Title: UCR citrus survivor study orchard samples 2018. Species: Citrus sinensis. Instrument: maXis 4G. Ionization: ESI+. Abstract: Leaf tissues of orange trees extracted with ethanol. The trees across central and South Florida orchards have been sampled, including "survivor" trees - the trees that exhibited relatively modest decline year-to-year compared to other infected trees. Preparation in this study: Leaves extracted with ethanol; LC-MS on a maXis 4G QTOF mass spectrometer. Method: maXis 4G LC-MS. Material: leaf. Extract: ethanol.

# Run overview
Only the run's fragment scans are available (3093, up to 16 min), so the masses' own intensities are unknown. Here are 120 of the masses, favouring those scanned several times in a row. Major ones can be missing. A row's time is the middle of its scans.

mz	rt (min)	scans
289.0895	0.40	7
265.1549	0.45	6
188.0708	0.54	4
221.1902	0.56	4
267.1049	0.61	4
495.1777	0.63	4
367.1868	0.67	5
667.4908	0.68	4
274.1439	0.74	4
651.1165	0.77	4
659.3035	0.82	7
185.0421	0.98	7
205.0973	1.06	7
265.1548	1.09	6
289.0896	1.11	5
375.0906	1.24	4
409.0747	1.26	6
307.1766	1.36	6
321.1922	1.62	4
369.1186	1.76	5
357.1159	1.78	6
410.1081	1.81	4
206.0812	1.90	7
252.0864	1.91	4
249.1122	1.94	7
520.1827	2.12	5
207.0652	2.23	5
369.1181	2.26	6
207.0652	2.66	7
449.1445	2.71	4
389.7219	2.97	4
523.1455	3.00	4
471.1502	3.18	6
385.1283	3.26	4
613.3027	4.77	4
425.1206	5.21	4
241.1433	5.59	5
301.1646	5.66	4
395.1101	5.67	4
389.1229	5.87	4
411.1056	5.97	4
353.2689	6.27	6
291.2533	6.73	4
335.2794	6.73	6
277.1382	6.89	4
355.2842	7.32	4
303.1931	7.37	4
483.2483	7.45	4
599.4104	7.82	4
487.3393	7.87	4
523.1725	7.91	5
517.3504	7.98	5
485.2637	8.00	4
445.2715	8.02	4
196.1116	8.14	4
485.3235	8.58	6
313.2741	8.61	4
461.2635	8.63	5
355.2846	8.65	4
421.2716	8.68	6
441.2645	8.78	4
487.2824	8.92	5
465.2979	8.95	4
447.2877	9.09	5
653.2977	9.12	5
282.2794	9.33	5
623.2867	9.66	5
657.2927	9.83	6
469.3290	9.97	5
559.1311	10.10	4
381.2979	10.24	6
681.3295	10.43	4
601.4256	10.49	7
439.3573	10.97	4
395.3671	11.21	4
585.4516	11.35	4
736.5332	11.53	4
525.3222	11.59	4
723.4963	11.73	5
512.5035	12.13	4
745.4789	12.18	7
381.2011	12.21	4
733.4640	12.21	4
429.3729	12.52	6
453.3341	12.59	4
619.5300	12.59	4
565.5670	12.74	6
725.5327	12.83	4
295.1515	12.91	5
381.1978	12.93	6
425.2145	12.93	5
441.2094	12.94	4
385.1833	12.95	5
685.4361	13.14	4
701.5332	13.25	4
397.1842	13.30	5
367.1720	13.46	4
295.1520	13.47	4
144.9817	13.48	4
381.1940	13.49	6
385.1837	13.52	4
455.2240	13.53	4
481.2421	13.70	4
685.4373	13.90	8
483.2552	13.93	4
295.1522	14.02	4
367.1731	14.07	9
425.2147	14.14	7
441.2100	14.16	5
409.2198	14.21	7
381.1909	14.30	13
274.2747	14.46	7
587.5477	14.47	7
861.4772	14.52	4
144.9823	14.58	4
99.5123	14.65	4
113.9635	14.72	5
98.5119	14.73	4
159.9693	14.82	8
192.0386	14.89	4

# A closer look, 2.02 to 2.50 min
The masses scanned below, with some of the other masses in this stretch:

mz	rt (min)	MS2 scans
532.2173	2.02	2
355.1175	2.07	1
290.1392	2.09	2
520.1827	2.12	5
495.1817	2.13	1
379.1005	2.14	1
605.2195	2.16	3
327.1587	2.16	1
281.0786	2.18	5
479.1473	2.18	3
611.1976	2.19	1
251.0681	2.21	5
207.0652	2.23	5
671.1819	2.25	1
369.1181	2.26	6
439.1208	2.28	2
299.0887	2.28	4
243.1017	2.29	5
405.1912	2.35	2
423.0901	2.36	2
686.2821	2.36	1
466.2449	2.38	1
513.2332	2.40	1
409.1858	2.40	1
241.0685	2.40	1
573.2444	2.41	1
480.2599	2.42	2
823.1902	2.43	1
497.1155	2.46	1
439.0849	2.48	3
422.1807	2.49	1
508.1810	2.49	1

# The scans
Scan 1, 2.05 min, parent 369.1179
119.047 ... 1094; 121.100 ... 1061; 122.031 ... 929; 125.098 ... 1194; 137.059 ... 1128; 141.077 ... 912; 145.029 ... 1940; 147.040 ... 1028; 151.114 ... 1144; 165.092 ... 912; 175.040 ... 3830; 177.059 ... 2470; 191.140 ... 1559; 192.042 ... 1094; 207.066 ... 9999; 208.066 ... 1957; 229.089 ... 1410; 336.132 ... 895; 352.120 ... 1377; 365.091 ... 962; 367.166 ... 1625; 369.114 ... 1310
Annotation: C17H21O9+; most likely C17H20O9 as [M+H]+. No structure assigned.

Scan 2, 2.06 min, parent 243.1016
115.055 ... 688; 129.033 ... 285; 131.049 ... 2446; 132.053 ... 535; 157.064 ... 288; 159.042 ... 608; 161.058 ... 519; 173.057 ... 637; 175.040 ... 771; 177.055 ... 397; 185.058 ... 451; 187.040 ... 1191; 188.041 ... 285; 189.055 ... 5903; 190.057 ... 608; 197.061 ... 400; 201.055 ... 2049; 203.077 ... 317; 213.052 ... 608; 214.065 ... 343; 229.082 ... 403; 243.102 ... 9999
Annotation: Ion formula C15H15O3+; adduct and structure open. A better scan would help confirm this. Estimated probability 0.98.
Candidates for C15H16O4 [M+H-H2O]+, with the chance of each: Auraptenol, C=C(C)C(O)Cc1c(OC)ccc2ccc(=O)oc12: 0.17; not listed: 0.83
Annotated peaks: 129.033: C9H5O+; 131.049: C9H7O+; 157.064: C11H9O+; 177.055: C10H9O3+; 189.055: C11H9O3+; 201.055: C12H9O3+; 243.102: C15H15O3+ precursor

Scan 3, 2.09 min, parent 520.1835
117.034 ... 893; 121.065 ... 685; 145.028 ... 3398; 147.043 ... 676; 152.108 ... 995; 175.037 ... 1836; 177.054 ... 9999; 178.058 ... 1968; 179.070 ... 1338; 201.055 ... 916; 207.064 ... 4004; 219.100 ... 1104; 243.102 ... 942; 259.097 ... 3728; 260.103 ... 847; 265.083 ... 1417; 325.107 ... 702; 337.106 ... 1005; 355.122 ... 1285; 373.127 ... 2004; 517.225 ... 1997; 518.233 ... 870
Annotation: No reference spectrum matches. No confident formula. Fragments with one fitting formula: 121.065 C8H9O+.

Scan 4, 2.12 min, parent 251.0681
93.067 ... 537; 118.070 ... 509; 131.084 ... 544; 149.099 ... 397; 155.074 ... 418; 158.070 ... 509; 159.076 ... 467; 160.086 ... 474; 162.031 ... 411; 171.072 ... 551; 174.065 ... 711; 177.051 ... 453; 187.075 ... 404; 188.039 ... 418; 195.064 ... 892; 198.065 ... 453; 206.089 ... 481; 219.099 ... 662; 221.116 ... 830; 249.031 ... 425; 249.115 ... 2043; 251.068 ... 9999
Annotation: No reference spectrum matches. No confident formula. Fragments with one fitting formula: 159.076 C6H11N2O3+.

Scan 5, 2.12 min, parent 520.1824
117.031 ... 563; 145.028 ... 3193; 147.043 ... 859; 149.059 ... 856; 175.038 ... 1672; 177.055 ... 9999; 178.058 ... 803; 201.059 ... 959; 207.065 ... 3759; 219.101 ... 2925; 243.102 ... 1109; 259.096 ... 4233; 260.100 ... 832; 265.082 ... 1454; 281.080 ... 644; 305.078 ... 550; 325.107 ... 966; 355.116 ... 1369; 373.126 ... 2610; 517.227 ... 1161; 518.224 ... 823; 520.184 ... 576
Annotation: Ion formula C25H30NO11+; adduct and structure open. Estimated probability 0.91. Likely class: Carboxylic acids and derivatives. A better scan would help confirm this.
Annotated peaks: 145.028: C9H5O2+; 147.043: C9H7O2+; 149.059: C9H9O2+; 175.038: C10H7O3+; 177.055: C10H9O3+; 207.065: C11H11O4+; 219.101: C13H15O3+; 243.102: C15H15O3+; 259.096: C15H15O4+; 281.080: C17H13O4+; 325.107: C19H17O5+; 355.116: C20H19O6+; 520.184: C25H30NO11+ precursor

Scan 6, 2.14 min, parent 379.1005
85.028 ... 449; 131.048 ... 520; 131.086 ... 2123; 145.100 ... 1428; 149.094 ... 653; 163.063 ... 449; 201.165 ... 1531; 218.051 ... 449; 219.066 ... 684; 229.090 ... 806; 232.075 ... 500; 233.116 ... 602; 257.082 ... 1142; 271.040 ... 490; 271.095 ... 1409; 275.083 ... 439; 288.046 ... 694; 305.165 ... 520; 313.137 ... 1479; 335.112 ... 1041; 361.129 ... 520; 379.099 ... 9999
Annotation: Tentative composition C16H20NaO9+. A better scan would help confirm this.

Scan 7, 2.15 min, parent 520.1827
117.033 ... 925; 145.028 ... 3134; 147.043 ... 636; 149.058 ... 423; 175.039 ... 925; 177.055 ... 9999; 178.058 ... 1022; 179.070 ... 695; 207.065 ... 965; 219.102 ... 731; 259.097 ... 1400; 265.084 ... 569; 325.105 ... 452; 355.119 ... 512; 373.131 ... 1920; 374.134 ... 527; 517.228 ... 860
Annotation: C25H30NO11+; most likely C25H29NO11 as [M+H]+. No structure assigned. Estimated probability 0.86. Likely class: Carboxylic acids and derivatives. A better scan would help confirm this.
Candidates for C25H29NO11 [M+H]+, with the chance of each: COc1cc(C(O)C(CO)Oc2ccc(C=CC(=O)NC(CCC(=O)O)C(=O)O)cc2OC)ccc1O (in silico): 0.17; not listed: 0.83
Annotated peaks: 117.033: C8H5O+; 145.028: C9H5O2+; 147.043: C9H7O2+; 175.039: C10H7O3+; 177.055: C10H9O3+; 179.070: C10H11O3+; 207.065: C11H11O4+; 219.102: C13H15O3+; 373.131: C23H19NO4+•

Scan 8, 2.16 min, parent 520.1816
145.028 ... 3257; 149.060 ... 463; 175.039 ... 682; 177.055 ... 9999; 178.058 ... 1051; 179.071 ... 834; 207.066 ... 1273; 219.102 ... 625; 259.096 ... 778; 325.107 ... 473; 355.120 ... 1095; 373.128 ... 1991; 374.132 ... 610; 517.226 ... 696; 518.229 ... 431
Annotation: C25H30NO11+; most likely C25H29NO11 as [M+H]+. No structure assigned. Estimated probability 0.89. Likely class: Carboxylic acids and derivatives. A better scan would help confirm this.
Candidates for C25H29NO11 [M+H]+, with the chance of each: COc1cc(C(O)C(CO)Oc2ccc(C=CC(=O)NC(CCC(=O)O)C(=O)O)cc2OC)ccc1O (in silico): 0.17; not listed: 0.83
Annotated peaks: 145.028: C9H5O2+; 149.060: C9H9O2+; 175.039: C10H7O3+; 177.055: C10H9O3+; 179.071: C10H11O3+; 207.066: C11H11O4+; 219.102: C13H15O3+; 259.096: C15H15O4+; 325.107: C19H17O5+; 355.120: C23H17NO3+•; 373.128: C20H21O7+

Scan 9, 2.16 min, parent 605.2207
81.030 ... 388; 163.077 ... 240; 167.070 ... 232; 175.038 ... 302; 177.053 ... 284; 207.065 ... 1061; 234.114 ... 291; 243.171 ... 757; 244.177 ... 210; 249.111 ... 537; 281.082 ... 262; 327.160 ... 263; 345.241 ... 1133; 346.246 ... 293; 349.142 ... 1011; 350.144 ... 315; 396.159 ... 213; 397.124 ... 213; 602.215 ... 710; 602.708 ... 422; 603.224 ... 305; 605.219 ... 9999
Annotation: Tentative composition C28H38NaO13+. A better scan would help confirm this.

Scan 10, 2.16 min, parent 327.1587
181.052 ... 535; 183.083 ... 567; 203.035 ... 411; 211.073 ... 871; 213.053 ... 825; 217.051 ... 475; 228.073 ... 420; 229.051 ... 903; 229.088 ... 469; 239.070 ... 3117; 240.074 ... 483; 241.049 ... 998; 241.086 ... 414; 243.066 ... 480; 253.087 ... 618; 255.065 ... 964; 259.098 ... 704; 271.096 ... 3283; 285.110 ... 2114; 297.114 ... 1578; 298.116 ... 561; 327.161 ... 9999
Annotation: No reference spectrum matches. Candidate ion formulas, none certain: C12H27N2O6S+, score 0.18. Precursor loses C3H6 to 285.110, C4H8 to 271.096.

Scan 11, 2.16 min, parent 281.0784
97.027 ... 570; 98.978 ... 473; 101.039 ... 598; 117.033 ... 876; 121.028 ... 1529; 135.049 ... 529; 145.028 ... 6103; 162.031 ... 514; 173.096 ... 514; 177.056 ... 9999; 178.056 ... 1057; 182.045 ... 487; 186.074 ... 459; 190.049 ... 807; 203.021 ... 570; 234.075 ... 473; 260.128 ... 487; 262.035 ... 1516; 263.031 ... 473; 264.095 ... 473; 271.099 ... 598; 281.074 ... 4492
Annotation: Tentative composition C15H14NaO4+. A better scan would help confirm this.

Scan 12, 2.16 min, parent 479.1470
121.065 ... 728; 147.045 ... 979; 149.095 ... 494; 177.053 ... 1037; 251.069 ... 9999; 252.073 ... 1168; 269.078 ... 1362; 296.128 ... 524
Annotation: Ion formula C28H24NaO6+; adduct and structure open. A better scan would help confirm this. Estimated probability 0.96.
Annotated peaks: 121.065: C8H9O+; 149.095: C10H13O+; 251.069: C14H12NaO3+; 269.078: C14H14NaO4+

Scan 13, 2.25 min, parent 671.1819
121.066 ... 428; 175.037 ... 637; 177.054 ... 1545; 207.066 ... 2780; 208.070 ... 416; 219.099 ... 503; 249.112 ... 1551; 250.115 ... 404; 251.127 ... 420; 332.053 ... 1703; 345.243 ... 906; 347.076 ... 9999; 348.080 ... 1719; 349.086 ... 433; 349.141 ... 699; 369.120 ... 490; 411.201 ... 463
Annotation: C29H35O18+; most likely C29H34O18 as [M+H]+. No structure assigned. Estimated probability 0.98. Likely class: Flavonoids.
Annotated peaks: 177.054: C10H9O3+; 249.112: C14H17O4+; 251.127: C14H19O4+; 332.053: C16H12O8+•; 347.076: C17H15O8+; 411.201: C21H31O8+

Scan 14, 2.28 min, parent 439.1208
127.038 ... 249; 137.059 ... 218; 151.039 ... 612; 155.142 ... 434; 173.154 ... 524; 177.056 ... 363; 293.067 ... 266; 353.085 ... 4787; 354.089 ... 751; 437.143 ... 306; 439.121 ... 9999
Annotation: C18H24NaO11+; most likely C18H24O11 as [M+Na]+. No structure assigned. Estimated probability 0.92. Likely class: Tannins.
Candidates for C18H24O11 [M+Na]+, with the chance of each: COc1cc(C(=O)OCC2OC(OC(C)(C)C(=O)O)C(O)C(O)C2O)ccc1O (in silico): 0.22; not listed: 0.78
Annotated peaks: 127.038: C6H7O3+; 137.059: C8H9O2+; 151.039: C8H7O3+; 155.142: C10H19O+; 173.154: C10H21O2+; 353.085: C14H18NaO9+; 439.121: C18H24NaO11+ precursor

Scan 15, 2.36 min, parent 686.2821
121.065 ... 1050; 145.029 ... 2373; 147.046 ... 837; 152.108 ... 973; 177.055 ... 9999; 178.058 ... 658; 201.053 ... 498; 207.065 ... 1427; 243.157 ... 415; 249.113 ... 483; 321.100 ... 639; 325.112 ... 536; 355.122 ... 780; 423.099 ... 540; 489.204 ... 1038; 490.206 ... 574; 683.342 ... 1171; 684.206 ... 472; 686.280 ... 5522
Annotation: Tentative composition C35H44NO13+. Estimated probability 0.86.
Annotated peaks: 121.065: C8H9O+; 145.029: C9H5O2+; 177.055: C10H9O3+; 201.053: C12H9O3+; 207.065: C11H11O4+; 249.113: C14H17O4+; 325.112: C12H21O10+; 490.206: C25H32NO9+; 686.280: C35H44NO13+ precursor

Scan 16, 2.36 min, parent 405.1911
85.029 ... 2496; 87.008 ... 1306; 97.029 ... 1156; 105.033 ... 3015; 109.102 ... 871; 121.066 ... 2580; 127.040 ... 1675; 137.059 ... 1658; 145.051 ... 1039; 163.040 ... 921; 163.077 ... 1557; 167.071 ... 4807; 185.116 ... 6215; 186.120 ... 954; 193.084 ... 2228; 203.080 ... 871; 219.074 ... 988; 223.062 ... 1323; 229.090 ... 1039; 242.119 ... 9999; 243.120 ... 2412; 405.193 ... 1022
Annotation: Ion formula C22H29O7+; adduct and structure open. A better scan would help confirm this.

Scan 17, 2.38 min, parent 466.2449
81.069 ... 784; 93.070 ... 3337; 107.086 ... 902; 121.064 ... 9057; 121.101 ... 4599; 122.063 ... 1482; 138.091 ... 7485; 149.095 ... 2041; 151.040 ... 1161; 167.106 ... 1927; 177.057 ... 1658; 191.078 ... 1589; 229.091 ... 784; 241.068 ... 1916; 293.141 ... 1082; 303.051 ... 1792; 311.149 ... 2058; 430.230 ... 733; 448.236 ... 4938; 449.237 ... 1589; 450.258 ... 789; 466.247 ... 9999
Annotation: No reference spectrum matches. No confident formula. Fragments with one fitting formula: 121.101 C9H13+, 121.064 C8H9O+, 107.086 C8H11+, 93.070 C7H9+.

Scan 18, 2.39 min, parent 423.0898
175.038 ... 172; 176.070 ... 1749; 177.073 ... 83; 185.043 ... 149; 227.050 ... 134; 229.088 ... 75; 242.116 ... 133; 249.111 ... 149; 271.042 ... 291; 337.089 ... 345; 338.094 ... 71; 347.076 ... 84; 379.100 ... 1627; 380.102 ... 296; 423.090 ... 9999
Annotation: C17H20NaO11+; most likely C17H20O11 as [M+Na]+. No structure assigned. Estimated probability 0.93.
Annotated peaks: 271.042: C9H12NaO8+; 337.089: C14H18NaO8+; 347.076: C17H15O8+; 379.100: C16H20NaO9+; 423.090: C17H20NaO11+ precursor

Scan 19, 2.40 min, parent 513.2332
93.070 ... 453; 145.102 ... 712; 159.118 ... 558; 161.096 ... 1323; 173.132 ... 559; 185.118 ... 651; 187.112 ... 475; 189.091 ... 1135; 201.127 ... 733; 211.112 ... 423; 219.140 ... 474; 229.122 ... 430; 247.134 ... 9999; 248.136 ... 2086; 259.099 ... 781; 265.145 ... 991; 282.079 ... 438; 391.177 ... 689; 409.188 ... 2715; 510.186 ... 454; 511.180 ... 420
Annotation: C25H37O11+; most likely C25H36O11 as [M+H]+. No structure assigned.

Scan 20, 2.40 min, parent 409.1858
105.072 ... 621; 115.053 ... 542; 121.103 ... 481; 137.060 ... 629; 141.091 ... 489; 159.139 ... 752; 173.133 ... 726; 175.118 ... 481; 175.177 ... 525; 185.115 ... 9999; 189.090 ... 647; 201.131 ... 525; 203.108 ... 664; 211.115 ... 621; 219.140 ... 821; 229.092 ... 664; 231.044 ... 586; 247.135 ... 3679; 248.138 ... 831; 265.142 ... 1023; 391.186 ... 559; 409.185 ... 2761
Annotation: Ion formula C21H29O8+; adduct and structure open. A better scan would help confirm this. Much of the strong signal is not assigned to this ion.

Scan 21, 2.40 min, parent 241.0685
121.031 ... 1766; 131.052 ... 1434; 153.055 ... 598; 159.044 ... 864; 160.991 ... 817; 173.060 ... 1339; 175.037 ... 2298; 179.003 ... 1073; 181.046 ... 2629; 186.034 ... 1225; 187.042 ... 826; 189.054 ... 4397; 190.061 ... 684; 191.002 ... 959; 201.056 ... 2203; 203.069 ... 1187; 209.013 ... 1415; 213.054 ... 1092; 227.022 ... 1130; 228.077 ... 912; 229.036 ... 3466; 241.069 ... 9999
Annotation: Likely calcium adduct ion: CaC9H17N2OS+. Estimated probability 0.53.

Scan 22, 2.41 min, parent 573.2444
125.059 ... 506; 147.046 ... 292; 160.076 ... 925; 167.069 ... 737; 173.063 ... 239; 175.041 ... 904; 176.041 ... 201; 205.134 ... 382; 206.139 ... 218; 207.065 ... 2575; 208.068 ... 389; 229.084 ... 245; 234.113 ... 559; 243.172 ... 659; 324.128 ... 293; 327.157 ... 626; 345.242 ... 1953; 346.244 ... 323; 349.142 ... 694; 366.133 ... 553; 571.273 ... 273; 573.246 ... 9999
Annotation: Tentative composition C29H37N2O10+. A better scan would help confirm this. Estimated probability 0.73.
Annotated peaks: 160.076: C10H10NO+; 205.134: C12H17N2O+; 206.139: C9H20NO4+; 207.065: C11H11O4+; 234.113: C13H16NO3+; 324.128: C12H22NO9+; 345.242: C22H33O3+; 349.142: C22H21O4+; 366.133: C21H20NO5+; 573.246: C29H37N2O10+ precursor

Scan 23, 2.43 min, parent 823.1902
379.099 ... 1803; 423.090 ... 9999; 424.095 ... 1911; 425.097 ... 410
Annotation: Elutes with scan 18, and the two masses fit one molecule, C17H20O11, as [M+Na]+ there and [2M+Na]+ here. So this ion is probably C34H40NaO22+.
Annotated peaks: 379.099: C16H20NaO9+

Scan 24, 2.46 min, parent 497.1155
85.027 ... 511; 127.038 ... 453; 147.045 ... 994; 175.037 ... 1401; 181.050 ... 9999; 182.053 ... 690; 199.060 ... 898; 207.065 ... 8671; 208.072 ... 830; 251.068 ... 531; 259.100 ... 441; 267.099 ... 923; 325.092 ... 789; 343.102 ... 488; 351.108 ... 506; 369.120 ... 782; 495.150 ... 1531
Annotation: Tentative composition C18H25O16+. A better scan would help confirm this. Estimated probability 0.69.
Annotated peaks: 127.038: C6H7O3+; 147.045: C9H7O2+; 181.050: C9H9O4+; 199.060: C9H11O5+; 207.065: C11H11O4+; 325.092: C15H17O8+; 343.102: C15H19O9+; 351.108: C17H19O8+

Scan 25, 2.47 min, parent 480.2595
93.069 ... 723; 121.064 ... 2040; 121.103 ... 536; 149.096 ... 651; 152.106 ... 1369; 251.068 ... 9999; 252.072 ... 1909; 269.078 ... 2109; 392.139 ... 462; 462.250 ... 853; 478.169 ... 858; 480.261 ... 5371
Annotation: C25H38NO8+; most likely C25H37NO8 as [M+H]+. No structure assigned.

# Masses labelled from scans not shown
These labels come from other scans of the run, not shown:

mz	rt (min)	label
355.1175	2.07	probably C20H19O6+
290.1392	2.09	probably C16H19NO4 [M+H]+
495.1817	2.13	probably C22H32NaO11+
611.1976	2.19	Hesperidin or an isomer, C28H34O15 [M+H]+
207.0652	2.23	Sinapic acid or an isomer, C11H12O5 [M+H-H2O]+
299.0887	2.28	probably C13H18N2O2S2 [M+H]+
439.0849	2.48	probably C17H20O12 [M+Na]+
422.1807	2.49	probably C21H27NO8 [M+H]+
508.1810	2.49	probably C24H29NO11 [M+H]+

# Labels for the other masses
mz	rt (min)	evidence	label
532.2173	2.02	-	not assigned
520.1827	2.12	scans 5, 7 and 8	probably C25H29NO11 [M+H]+
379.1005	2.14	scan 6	tentatively C16H20NaO9+
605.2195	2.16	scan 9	tentatively C28H38NaO13+
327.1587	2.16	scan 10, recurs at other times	not assigned (perhaps background, or a peak's tail)
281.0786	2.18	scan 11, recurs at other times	tentatively C15H14NaO4+ (perhaps background, or a peak's tail)
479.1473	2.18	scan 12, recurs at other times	probably C28H24NaO6+ (perhaps background, or a peak's tail)
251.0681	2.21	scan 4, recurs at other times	not assigned (perhaps background, or a peak's tail)
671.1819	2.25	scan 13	probably C29H34O18 [M+H]+
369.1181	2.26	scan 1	probably C17H20O9 [M+H]+
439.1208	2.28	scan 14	probably C18H24O11 [M+Na]+
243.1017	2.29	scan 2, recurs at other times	probably C15H15O3+ (perhaps background, or a peak's tail)
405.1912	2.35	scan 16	probably C22H29O7+
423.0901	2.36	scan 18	probably C17H20O11 [M+Na]+
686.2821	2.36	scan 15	tentatively C35H44NO13+
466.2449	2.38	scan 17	not assigned
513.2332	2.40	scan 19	probably C25H36O11 [M+H]+
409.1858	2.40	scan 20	probably C21H29O8+ (the spectrum may be mixed)
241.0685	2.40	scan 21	probably a calcium adduct ion
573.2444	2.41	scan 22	tentatively C29H37N2O10+
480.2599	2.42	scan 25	probably C25H37NO8 [M+H]+
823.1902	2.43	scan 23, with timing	probably [2M+Na]+ of the molecule that gives 423.0901 (C17H20O11)
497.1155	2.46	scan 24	tentatively C18H25O16+

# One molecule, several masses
- At 2.36 min, 2 masses probably come from one molecule, C17H20O11: 423.0901 [M+Na]+ and 823.1902 [2M+Na]+.